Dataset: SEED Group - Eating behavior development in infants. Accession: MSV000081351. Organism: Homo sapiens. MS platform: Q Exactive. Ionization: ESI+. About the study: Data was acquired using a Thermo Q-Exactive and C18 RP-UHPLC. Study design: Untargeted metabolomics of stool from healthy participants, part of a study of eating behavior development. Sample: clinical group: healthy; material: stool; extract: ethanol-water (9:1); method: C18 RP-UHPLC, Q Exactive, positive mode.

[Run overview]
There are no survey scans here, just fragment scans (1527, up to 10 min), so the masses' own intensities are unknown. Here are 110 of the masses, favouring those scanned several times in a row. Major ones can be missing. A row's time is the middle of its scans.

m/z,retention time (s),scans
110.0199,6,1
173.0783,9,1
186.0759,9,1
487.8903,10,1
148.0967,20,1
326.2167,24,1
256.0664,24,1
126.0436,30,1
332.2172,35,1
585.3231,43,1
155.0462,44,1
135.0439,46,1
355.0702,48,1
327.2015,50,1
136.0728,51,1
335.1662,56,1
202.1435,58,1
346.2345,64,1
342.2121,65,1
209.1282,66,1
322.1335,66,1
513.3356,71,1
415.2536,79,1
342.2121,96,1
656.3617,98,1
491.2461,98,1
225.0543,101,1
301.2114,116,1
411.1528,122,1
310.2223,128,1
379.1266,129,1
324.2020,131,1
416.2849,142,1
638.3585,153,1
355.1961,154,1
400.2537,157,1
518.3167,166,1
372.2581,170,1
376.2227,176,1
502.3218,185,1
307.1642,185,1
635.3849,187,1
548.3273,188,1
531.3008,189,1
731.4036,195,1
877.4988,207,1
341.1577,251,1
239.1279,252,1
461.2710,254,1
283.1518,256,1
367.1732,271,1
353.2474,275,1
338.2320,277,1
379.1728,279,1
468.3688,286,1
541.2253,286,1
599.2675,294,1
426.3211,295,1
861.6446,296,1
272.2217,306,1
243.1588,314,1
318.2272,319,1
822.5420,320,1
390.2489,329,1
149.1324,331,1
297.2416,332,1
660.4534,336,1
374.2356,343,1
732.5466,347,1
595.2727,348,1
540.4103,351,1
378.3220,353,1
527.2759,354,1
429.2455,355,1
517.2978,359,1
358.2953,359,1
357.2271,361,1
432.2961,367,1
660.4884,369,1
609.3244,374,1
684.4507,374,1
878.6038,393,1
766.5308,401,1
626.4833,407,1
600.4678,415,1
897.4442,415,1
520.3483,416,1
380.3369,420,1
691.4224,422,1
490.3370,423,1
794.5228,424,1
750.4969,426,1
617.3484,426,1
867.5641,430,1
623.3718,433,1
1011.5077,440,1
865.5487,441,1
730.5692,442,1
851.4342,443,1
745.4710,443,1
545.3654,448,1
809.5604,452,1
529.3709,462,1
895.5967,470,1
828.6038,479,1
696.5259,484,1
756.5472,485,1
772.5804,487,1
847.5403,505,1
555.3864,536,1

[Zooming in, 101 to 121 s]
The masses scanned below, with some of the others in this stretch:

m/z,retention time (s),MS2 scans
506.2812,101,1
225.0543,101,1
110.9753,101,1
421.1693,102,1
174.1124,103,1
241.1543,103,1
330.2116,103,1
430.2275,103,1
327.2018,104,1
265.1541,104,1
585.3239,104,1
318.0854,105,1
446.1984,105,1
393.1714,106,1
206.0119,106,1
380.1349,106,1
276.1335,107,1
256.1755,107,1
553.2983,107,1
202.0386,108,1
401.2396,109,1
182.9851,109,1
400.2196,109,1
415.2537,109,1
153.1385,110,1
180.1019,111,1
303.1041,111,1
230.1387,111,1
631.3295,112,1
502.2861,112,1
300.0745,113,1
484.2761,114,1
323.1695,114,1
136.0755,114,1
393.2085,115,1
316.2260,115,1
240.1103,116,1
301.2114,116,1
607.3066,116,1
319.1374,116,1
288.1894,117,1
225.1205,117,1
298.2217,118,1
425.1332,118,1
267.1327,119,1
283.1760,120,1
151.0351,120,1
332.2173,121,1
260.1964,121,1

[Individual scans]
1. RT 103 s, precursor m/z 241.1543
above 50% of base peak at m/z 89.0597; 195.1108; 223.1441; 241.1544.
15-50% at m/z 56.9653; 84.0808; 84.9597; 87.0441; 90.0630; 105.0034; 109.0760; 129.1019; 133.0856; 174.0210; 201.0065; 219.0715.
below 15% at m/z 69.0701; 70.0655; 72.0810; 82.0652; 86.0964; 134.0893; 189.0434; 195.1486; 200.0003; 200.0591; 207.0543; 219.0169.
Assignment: C12H21N2O3+; most likely C12H20N2O3 as [M+H]+. No structure assigned.

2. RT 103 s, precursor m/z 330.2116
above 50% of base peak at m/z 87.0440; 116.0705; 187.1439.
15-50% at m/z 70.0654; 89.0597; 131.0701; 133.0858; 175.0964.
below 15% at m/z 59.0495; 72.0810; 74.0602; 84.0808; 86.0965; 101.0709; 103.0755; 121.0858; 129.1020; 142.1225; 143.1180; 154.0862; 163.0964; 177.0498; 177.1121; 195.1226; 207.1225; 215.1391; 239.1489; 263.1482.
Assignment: Best ion formula, uncertain: C13H32NO8+. Another ion of the same compound would help confirm this.
Peak assignments: m/z 263.1482 C12H23O6+ | m/z 239.1489 C10H23O6+ | m/z 195.1226 C8H19O5+ | m/z 177.1121 C8H17O4+ | m/z 175.0964 C8H15O4+ | m/z 163.0964 C7H15O4+ | m/z 154.0862 C8H12NO2+ | m/z 131.0701 C6H11O3+ | m/z 121.0858 C5H13O3+ | m/z 116.0705 C5H10NO2+ | m/z 103.0755 C5H11O2+ | m/z 89.0597 C4H9O2+ | m/z 87.0440 C4H7O2+ | m/z 86.0965 C5H12N+ | m/z 84.0808 C5H10N+ | m/z 74.0602 C3H8NO+ | m/z 72.0810 C4H10N+ | m/z 70.0654 C4H8N+ | m/z 59.0495 C3H7O+

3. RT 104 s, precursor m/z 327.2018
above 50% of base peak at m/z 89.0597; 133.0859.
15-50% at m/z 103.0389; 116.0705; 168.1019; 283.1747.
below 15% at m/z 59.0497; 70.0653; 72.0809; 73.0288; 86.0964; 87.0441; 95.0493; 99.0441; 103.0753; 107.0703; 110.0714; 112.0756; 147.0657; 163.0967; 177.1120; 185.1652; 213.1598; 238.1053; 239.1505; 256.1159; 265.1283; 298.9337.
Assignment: By mass alone: 116.0705 C5H10NO2+, 103.0753 C5H11O2+, 103.0389 C4H7O3+, 89.0597 C4H9O2+, 87.0441 C4H7O2+, 86.0964 C5H12N+, 72.0809 C4H10N+, 70.0653 C4H8N+. Formula candidates: C15H27N4O4+, score 0.15. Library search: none.

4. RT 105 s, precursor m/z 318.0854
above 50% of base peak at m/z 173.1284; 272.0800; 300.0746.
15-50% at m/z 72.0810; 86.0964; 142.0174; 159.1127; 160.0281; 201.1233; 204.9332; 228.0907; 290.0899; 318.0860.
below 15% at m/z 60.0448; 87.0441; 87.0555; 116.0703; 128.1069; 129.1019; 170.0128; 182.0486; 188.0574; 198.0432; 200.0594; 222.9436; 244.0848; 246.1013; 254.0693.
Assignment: Losses from the precursor: H2O to 300.0746, CO to 290.0899, CH2O2 to 272.0800, CH2O2 + H2O to 254.0693. By mass alone: 159.1127 C7H15N2O2+, 128.1069 C7H14NO+, 116.0703 C5H10NO2+, 87.0555 C3H7N2O+, 87.0441 C4H7O2+, 86.0964 C5H12N+, 72.0810 C4H10N+, 60.0448 C2H6NO+. Formula candidates: C12H17ClN3O5+, score 0.30. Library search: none.

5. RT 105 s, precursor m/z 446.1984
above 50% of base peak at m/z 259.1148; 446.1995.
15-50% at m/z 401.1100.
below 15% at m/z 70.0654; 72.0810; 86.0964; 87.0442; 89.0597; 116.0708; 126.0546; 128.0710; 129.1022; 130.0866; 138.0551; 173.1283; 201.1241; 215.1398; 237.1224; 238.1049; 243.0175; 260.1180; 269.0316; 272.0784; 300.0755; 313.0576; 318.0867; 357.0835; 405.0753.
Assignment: By mass alone: 138.0551 C7H8NO2+, 89.0597 C4H9O2+, 86.0964 C5H12N+, 72.0810 C4H10N+, 70.0654 C4H8N+. No formula scored well. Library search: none.

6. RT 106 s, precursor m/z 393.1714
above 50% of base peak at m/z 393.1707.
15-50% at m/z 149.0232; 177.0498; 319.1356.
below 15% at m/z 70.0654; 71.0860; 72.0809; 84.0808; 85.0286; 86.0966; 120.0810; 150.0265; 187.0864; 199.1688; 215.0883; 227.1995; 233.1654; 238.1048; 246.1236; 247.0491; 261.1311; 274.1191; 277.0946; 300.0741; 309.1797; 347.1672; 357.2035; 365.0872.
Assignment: By mass alone: 120.0810 C8H10N+, 86.0966 C5H12N+, 72.0809 C4H10N+, 70.0654 C4H8N+. No formula scored well. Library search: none.

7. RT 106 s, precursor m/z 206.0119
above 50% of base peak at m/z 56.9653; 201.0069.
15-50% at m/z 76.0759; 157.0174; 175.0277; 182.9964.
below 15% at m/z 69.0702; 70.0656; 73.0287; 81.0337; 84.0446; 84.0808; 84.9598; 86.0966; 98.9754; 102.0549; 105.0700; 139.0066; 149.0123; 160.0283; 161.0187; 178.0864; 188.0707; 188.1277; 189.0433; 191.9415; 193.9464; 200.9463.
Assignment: Reads as calcium adduct ion (CaC8H8NO3+).

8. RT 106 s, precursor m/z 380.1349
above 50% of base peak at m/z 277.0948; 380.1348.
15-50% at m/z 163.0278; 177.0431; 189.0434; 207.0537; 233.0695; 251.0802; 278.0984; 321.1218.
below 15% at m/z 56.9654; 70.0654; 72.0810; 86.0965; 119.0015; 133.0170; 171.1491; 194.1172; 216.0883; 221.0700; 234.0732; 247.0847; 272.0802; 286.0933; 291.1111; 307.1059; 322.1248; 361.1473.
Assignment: By mass alone: 86.0965 C5H12N+, 72.0810 C4H10N+, 70.0654 C4H8N+. No formula scored well. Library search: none.

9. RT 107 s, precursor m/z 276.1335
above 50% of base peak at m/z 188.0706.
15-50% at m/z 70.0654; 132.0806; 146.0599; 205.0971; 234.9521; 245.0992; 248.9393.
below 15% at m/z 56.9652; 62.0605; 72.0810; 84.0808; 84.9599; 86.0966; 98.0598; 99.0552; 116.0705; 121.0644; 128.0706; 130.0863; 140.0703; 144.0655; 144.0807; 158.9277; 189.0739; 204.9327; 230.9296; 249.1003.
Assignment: By mass alone: 144.0807 C10H10N+, 144.0655 C6H10NO3+, 132.0806 C9H10N+, 130.0863 C6H12NO2+, 128.0706 C6H10NO2+, 116.0705 C5H10NO2+, 99.0552 C4H7N2O+, 86.0966 C5H12N+, 84.0808 C5H10N+, 72.0810 C4H10N+, 70.0654 C4H8N+, 62.0605 C2H8NO+. No formula scored well. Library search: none.

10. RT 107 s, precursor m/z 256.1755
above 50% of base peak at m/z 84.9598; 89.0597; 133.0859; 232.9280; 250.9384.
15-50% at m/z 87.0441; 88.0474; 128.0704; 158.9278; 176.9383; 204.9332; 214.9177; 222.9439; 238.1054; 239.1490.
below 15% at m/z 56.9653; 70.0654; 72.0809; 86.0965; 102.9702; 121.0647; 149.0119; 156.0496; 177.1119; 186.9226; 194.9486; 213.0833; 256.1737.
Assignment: The ion is C10H26NO6+. Some main peaks are unassigned, so the spectrum may be mixed.

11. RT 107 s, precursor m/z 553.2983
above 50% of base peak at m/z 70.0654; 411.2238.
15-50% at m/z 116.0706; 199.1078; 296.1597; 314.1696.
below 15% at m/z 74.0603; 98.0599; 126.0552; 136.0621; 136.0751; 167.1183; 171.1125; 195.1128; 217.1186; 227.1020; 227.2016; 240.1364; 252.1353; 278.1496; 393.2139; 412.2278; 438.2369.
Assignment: Best ion formula, uncertain: C25H41N6O8+.
Peak assignments: m/z 411.2238 C19H31N4O6+ | m/z 393.2139 C19H29N4O5+ | m/z 296.1597 C14H22N3O4+ | m/z 278.1496 C14H20N3O3+ | m/z 227.2016 C14H27O2+ | m/z 199.1078 C9H15N2O3+ | m/z 195.1128 C10H15N2O2+ | m/z 171.1125 C8H15N2O2+ | m/z 136.0751 C8H10NO+ | m/z 126.0552 C6H8NO2+ | m/z 116.0706 C5H10NO2+ | m/z 98.0599 C5H8NO+ | m/z 74.0603 C3H8NO+ | m/z 70.0654 C4H8N+

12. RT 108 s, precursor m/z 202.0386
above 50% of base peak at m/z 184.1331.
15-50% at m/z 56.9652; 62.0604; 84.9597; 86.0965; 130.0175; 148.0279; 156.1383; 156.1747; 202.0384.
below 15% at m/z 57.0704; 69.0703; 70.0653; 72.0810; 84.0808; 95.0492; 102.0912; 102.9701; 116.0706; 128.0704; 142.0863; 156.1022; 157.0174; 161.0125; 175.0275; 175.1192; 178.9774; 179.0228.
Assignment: By mass alone: 95.0492 C6H7O+, 70.0653 C4H8N+, 69.0703 C5H9+, 62.0604 C2H8NO+, 57.0704 C4H9+. No formula scored well. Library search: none.

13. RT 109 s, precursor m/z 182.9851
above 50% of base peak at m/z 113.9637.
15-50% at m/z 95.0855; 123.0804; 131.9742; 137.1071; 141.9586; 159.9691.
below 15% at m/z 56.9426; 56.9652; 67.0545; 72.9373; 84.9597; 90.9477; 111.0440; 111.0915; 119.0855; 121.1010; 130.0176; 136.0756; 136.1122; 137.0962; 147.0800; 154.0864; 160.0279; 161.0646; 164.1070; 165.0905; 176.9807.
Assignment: Reads as inorganic or metal-containing ion. A better scan would help confirm this.

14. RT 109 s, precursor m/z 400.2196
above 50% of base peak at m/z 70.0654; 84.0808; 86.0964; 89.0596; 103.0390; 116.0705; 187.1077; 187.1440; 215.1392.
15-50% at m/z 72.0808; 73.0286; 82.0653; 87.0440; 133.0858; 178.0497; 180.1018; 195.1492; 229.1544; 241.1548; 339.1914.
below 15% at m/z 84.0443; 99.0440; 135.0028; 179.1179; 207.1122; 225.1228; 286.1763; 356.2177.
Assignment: Best ion formula, uncertain: C16H34NO10+. A better scan would help confirm this.
Peak assignments: m/z 180.1018 C10H14NO2+ | m/z 178.0497 C9H8NO3+ | m/z 103.0390 C4H7O3+ | m/z 99.0440 C5H7O2+ | m/z 89.0596 C4H9O2+ | m/z 87.0440 C4H7O2+ | m/z 73.0286 C3H5O2+

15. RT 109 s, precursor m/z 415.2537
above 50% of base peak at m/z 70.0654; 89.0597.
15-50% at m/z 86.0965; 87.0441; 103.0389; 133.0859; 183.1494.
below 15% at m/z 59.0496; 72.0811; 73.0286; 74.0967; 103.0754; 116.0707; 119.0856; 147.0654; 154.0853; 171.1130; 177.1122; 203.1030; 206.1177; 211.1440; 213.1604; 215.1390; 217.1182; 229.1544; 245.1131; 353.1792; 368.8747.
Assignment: C19H35N4O6+; most likely C19H34N4O6 as [M+H]+. No structure assigned. A better scan would help confirm this.
Peak assignments: m/z 245.1131 C10H17N2O5+ | m/z 229.1544 C11H21N2O3+ | m/z 217.1182 C9H17N2O4+ | m/z 215.1390 C10H19N2O3+ | m/z 211.1440 C11H19N2O2+ | m/z 206.1177 C12H16NO2+ | m/z 183.1494 C10H19N2O+ | m/z 177.1122 C8H17O4+ | m/z 171.1130 C8H15N2O2+ | m/z 147.0654 C6H11O4+ | m/z 116.0707 C5H10NO2+ | m/z 103.0754 C5H11O2+ | m/z 103.0389 C4H7O3+ | m/z 89.0597 C4H9O2+ | m/z 87.0441 C4H7O2+ | m/z 86.0965 C5H12N+ | m/z 74.0967 C4H12N+ | m/z 73.0286 C3H5O2+ | m/z 72.0811 C4H10N+ | m/z 70.0654 C4H8N+

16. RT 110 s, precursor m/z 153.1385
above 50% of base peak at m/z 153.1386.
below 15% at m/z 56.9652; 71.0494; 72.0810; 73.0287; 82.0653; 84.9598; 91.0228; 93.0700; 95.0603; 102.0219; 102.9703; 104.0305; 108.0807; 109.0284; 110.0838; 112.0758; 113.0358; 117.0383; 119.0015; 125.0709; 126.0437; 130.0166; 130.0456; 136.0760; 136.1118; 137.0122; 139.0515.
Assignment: Best ion formula, uncertain: C9H17N2+.

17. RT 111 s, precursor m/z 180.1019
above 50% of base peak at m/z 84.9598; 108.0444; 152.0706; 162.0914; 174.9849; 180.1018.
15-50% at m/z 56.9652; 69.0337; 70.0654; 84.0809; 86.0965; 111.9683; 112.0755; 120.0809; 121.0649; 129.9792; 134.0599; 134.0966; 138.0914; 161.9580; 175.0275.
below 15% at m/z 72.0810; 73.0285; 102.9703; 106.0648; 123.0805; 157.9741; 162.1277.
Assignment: C10H14NO2+; most likely C10H13NO2 as [M+H]+. No structure assigned.
Structure candidates for C10H13NO2 [M+H]+, most likely first: phenacetin, CCOc1ccc(NC(C)=O)cc1 (0.13) | not listed (0.87)
Peak assignments: m/z 180.1018 precursor | m/z 162.0914 C10H12NO+ | m/z 152.0706 C8H10NO2+ | m/z 138.0914 C8H12NO+ | m/z 134.0966 C9H12N+ | m/z 134.0599 C8H8NO+ | m/z 123.0805 C8H11O+ | m/z 121.0649 C8H9O+ | m/z 120.0809 C8H10N+ | m/z 112.0755 C6H10NO+ | m/z 108.0444 C6H6NO+ | m/z 106.0648 C7H8N+ | m/z 84.0809 C5H10N+ | m/z 73.0285 C3H5O2+ | m/z 72.0810 C4H10N+ | m/z 70.0654 C4H8N+ | m/z 69.0337 C4H5O+

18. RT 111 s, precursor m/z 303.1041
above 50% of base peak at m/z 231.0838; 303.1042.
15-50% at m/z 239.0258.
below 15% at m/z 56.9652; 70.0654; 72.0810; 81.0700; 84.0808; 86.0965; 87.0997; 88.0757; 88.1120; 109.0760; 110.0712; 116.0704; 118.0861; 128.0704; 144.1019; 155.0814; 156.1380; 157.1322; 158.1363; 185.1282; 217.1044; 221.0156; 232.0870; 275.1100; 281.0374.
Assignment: By mass alone: 88.0757 C4H10NO+, 86.0965 C5H12N+. No formula scored well. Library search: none.

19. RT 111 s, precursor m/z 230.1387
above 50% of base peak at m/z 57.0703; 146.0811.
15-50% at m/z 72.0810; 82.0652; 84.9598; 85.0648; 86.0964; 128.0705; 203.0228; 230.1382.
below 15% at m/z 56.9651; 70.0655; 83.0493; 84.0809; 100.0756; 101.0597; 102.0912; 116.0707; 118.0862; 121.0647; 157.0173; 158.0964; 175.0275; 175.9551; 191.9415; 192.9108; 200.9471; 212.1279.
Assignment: C11H20NO4+; most likely C11H19NO4 as [M+H]+. No structure assigned.
Peak assignments: m/z 230.1382 precursor | m/z 212.1279 C11H18NO3+ | m/z 158.0964 C11H12N+ | m/z 146.0811 C6H12NO3+ | m/z 128.0705 C6H10NO2+ | m/z 121.0647 C8H9O+ | m/z 118.0862 C5H12NO2+ | m/z 116.0707 C5H10NO2+ | m/z 102.0912 C5H12NO+ | m/z 101.0597 C5H9O2+ | m/z 100.0756 C5H10NO+ | m/z 86.0964 C5H12N+ | m/z 85.0648 C5H9O+ | m/z 84.0809 C5H10N+ | m/z 83.0493 C5H7O+ | m/z 82.0652 C5H8N+ | m/z 72.0810 C4H10N+ | m/z 70.0655 C4H8N+ | m/z 57.0703 C4H9+

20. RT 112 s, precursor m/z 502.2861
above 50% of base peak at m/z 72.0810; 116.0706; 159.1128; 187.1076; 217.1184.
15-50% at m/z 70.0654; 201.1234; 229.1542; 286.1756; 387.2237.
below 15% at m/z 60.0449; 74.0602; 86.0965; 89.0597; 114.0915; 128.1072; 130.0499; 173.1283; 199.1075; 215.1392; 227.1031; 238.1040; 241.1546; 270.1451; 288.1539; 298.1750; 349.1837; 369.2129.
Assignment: [M+H]+ of C22H39N5O8; a weak lead is CC(C)C(NC(=O)C(N)CO)C(=O)NC(C(=O)NC(C(=O)N1CCCC1C(=O)O)C(C)O)C(C)C or something close to it.
Structure candidates for C22H39N5O8 [M+H]+, most likely first: CC(C)C(NC(=O)C(N)CO)C(=O)NC(C(=O)NC(C(=O)N1CCCC1C(=O)O)C(C)O)C(C)C (0.16) | not listed (0.84)
Peak assignments: m/z 387.2237 C17H31N4O6+ | m/z 369.2129 C17H29N4O5+ | m/z 298.1750 C14H24N3O4+ | m/z 286.1756 C13H24N3O4+ | m/z 270.1451 C12H20N3O4+ | m/z 241.1546 C12H21N2O3+ | m/z 238.1040 C7H16N3O6+ | m/z 229.1542 C11H21N2O3+ | m/z 227.1031 C10H15N2O4+ | m/z 217.1184 C9H17N2O4+ | m/z 201.1234 C9H17N2O3+ | m/z 199.1075 C9H15N2O3+ | m/z 187.1076 C8H15N2O3+ | m/z 173.1283 C8H17N2O2+ | m/z 159.1128 C7H15N2O2+ | m/z 130.0499 C5H8NO3+ | m/z 116.0706 C5H10NO2+ | m/z 89.0597 C4H9O2+ | m/z 86.0965 C5H12N+ | m/z 74.0602 C3H8NO+ | m/z 72.0810 C4H10N+ | m/z 70.0654 C4H8N+

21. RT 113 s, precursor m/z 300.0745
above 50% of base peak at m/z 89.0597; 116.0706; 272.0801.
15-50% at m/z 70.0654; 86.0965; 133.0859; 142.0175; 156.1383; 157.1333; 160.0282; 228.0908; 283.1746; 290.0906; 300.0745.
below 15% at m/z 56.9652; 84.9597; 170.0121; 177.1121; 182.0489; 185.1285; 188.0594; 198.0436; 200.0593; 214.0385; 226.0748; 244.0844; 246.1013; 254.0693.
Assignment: Losses from the precursor: CO to 272.0801. By mass alone: 116.0706 C5H10NO2+, 89.0597 C4H9O2+, 86.0965 C5H12N+, 70.0654 C4H8N+. Formula candidates: C9H18NO8S+, score 0.30; C12H15ClN3O4+, score 0.17. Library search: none.

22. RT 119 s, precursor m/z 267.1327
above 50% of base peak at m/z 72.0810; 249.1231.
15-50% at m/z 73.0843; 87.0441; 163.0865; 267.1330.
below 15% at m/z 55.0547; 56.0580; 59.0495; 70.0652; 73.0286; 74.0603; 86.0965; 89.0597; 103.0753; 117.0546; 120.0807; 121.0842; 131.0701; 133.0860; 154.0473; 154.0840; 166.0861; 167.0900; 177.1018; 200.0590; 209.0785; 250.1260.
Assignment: Best ion formula, uncertain: C13H19N2O4+. A better scan would help confirm this.
Structure candidates for C13H18N2O4 [M+H]+, most likely first: H-Thr-Phe-OH, CC(O)C(N)C(=O)NC(Cc1ccccc1)C(=O)O (0.28) | not listed (0.72)
Peak assignments: m/z 267.1330 precursor | m/z 249.1231 C13H17N2O3+ | m/z 166.0861 C9H12NO2+ | m/z 163.0865 C9H11N2O+ | m/z 120.0807 C8H10N+ | m/z 117.0546 C5H9O3+ | m/z 89.0597 C4H9O2+ | m/z 87.0441 C4H7O2+ | m/z 73.0286 C3H5O2+ | m/z 72.0810 C4H10N+ | m/z 55.0547 C4H7+

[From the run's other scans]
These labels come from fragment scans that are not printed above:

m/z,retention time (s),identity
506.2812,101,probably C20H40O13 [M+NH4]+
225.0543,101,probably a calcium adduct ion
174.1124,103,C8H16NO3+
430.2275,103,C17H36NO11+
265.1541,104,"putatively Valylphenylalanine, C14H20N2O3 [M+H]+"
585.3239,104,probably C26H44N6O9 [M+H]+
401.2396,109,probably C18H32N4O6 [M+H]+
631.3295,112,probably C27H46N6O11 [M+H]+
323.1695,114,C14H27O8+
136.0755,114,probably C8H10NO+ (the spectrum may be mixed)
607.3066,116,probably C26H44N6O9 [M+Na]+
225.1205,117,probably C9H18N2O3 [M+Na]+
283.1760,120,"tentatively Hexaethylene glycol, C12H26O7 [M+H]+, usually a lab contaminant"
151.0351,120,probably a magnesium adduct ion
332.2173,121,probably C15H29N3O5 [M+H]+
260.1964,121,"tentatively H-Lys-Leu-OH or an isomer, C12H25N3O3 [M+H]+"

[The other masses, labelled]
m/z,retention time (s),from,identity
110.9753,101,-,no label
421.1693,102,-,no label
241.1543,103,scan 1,probably C12H20N2O3 [M+H]+
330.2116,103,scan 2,tentatively C13H32NO8+
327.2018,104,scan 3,no label
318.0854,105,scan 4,no label
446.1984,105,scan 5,no label
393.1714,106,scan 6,no label
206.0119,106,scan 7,probably a calcium adduct ion
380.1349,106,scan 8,no label
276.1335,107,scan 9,no label
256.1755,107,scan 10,probably C10H26NO6+ (the spectrum may be mixed)
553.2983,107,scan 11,tentatively C25H41N6O8+
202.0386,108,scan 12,no label
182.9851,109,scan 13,probably an inorganic or metal-containing ion
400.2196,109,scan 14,tentatively C16H34NO10+
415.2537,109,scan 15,probably C19H34N4O6 [M+H]+
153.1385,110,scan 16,tentatively C9H17N2+
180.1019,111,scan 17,probably C10H13NO2 [M+H]+
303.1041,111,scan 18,no label
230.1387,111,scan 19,probably C11H19NO4 [M+H]+
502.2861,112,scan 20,"tentatively CC(C)C(NC(=O)C(N)CO)C(=O)NC(C(=O)NC(C(=O)N1CCCC1C(=O)O)C(C)O)C(C)C or an isomer, C22H39N5O8 [M+H]+"
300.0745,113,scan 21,no label
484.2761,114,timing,probably [M+H-H2O]+ of the molecule that gives 502.2861 (C22H39N5O8)
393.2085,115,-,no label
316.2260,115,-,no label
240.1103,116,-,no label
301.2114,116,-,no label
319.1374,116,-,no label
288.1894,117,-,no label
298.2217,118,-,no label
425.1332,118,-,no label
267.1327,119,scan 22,tentatively C13H19N2O4+

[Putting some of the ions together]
- At 112 s, 2 masses probably come from one molecule, tentatively CC(C)C(NC(=O)C(N)CO)C(=O)NC(C(=O)NC(C(=O)N1CCCC1C(=O)O)C(C)O)C(C)C or an isomer (C22H39N5O8): 502.2861 [M+H]+ and 484.2761 [M+H-H2O]+.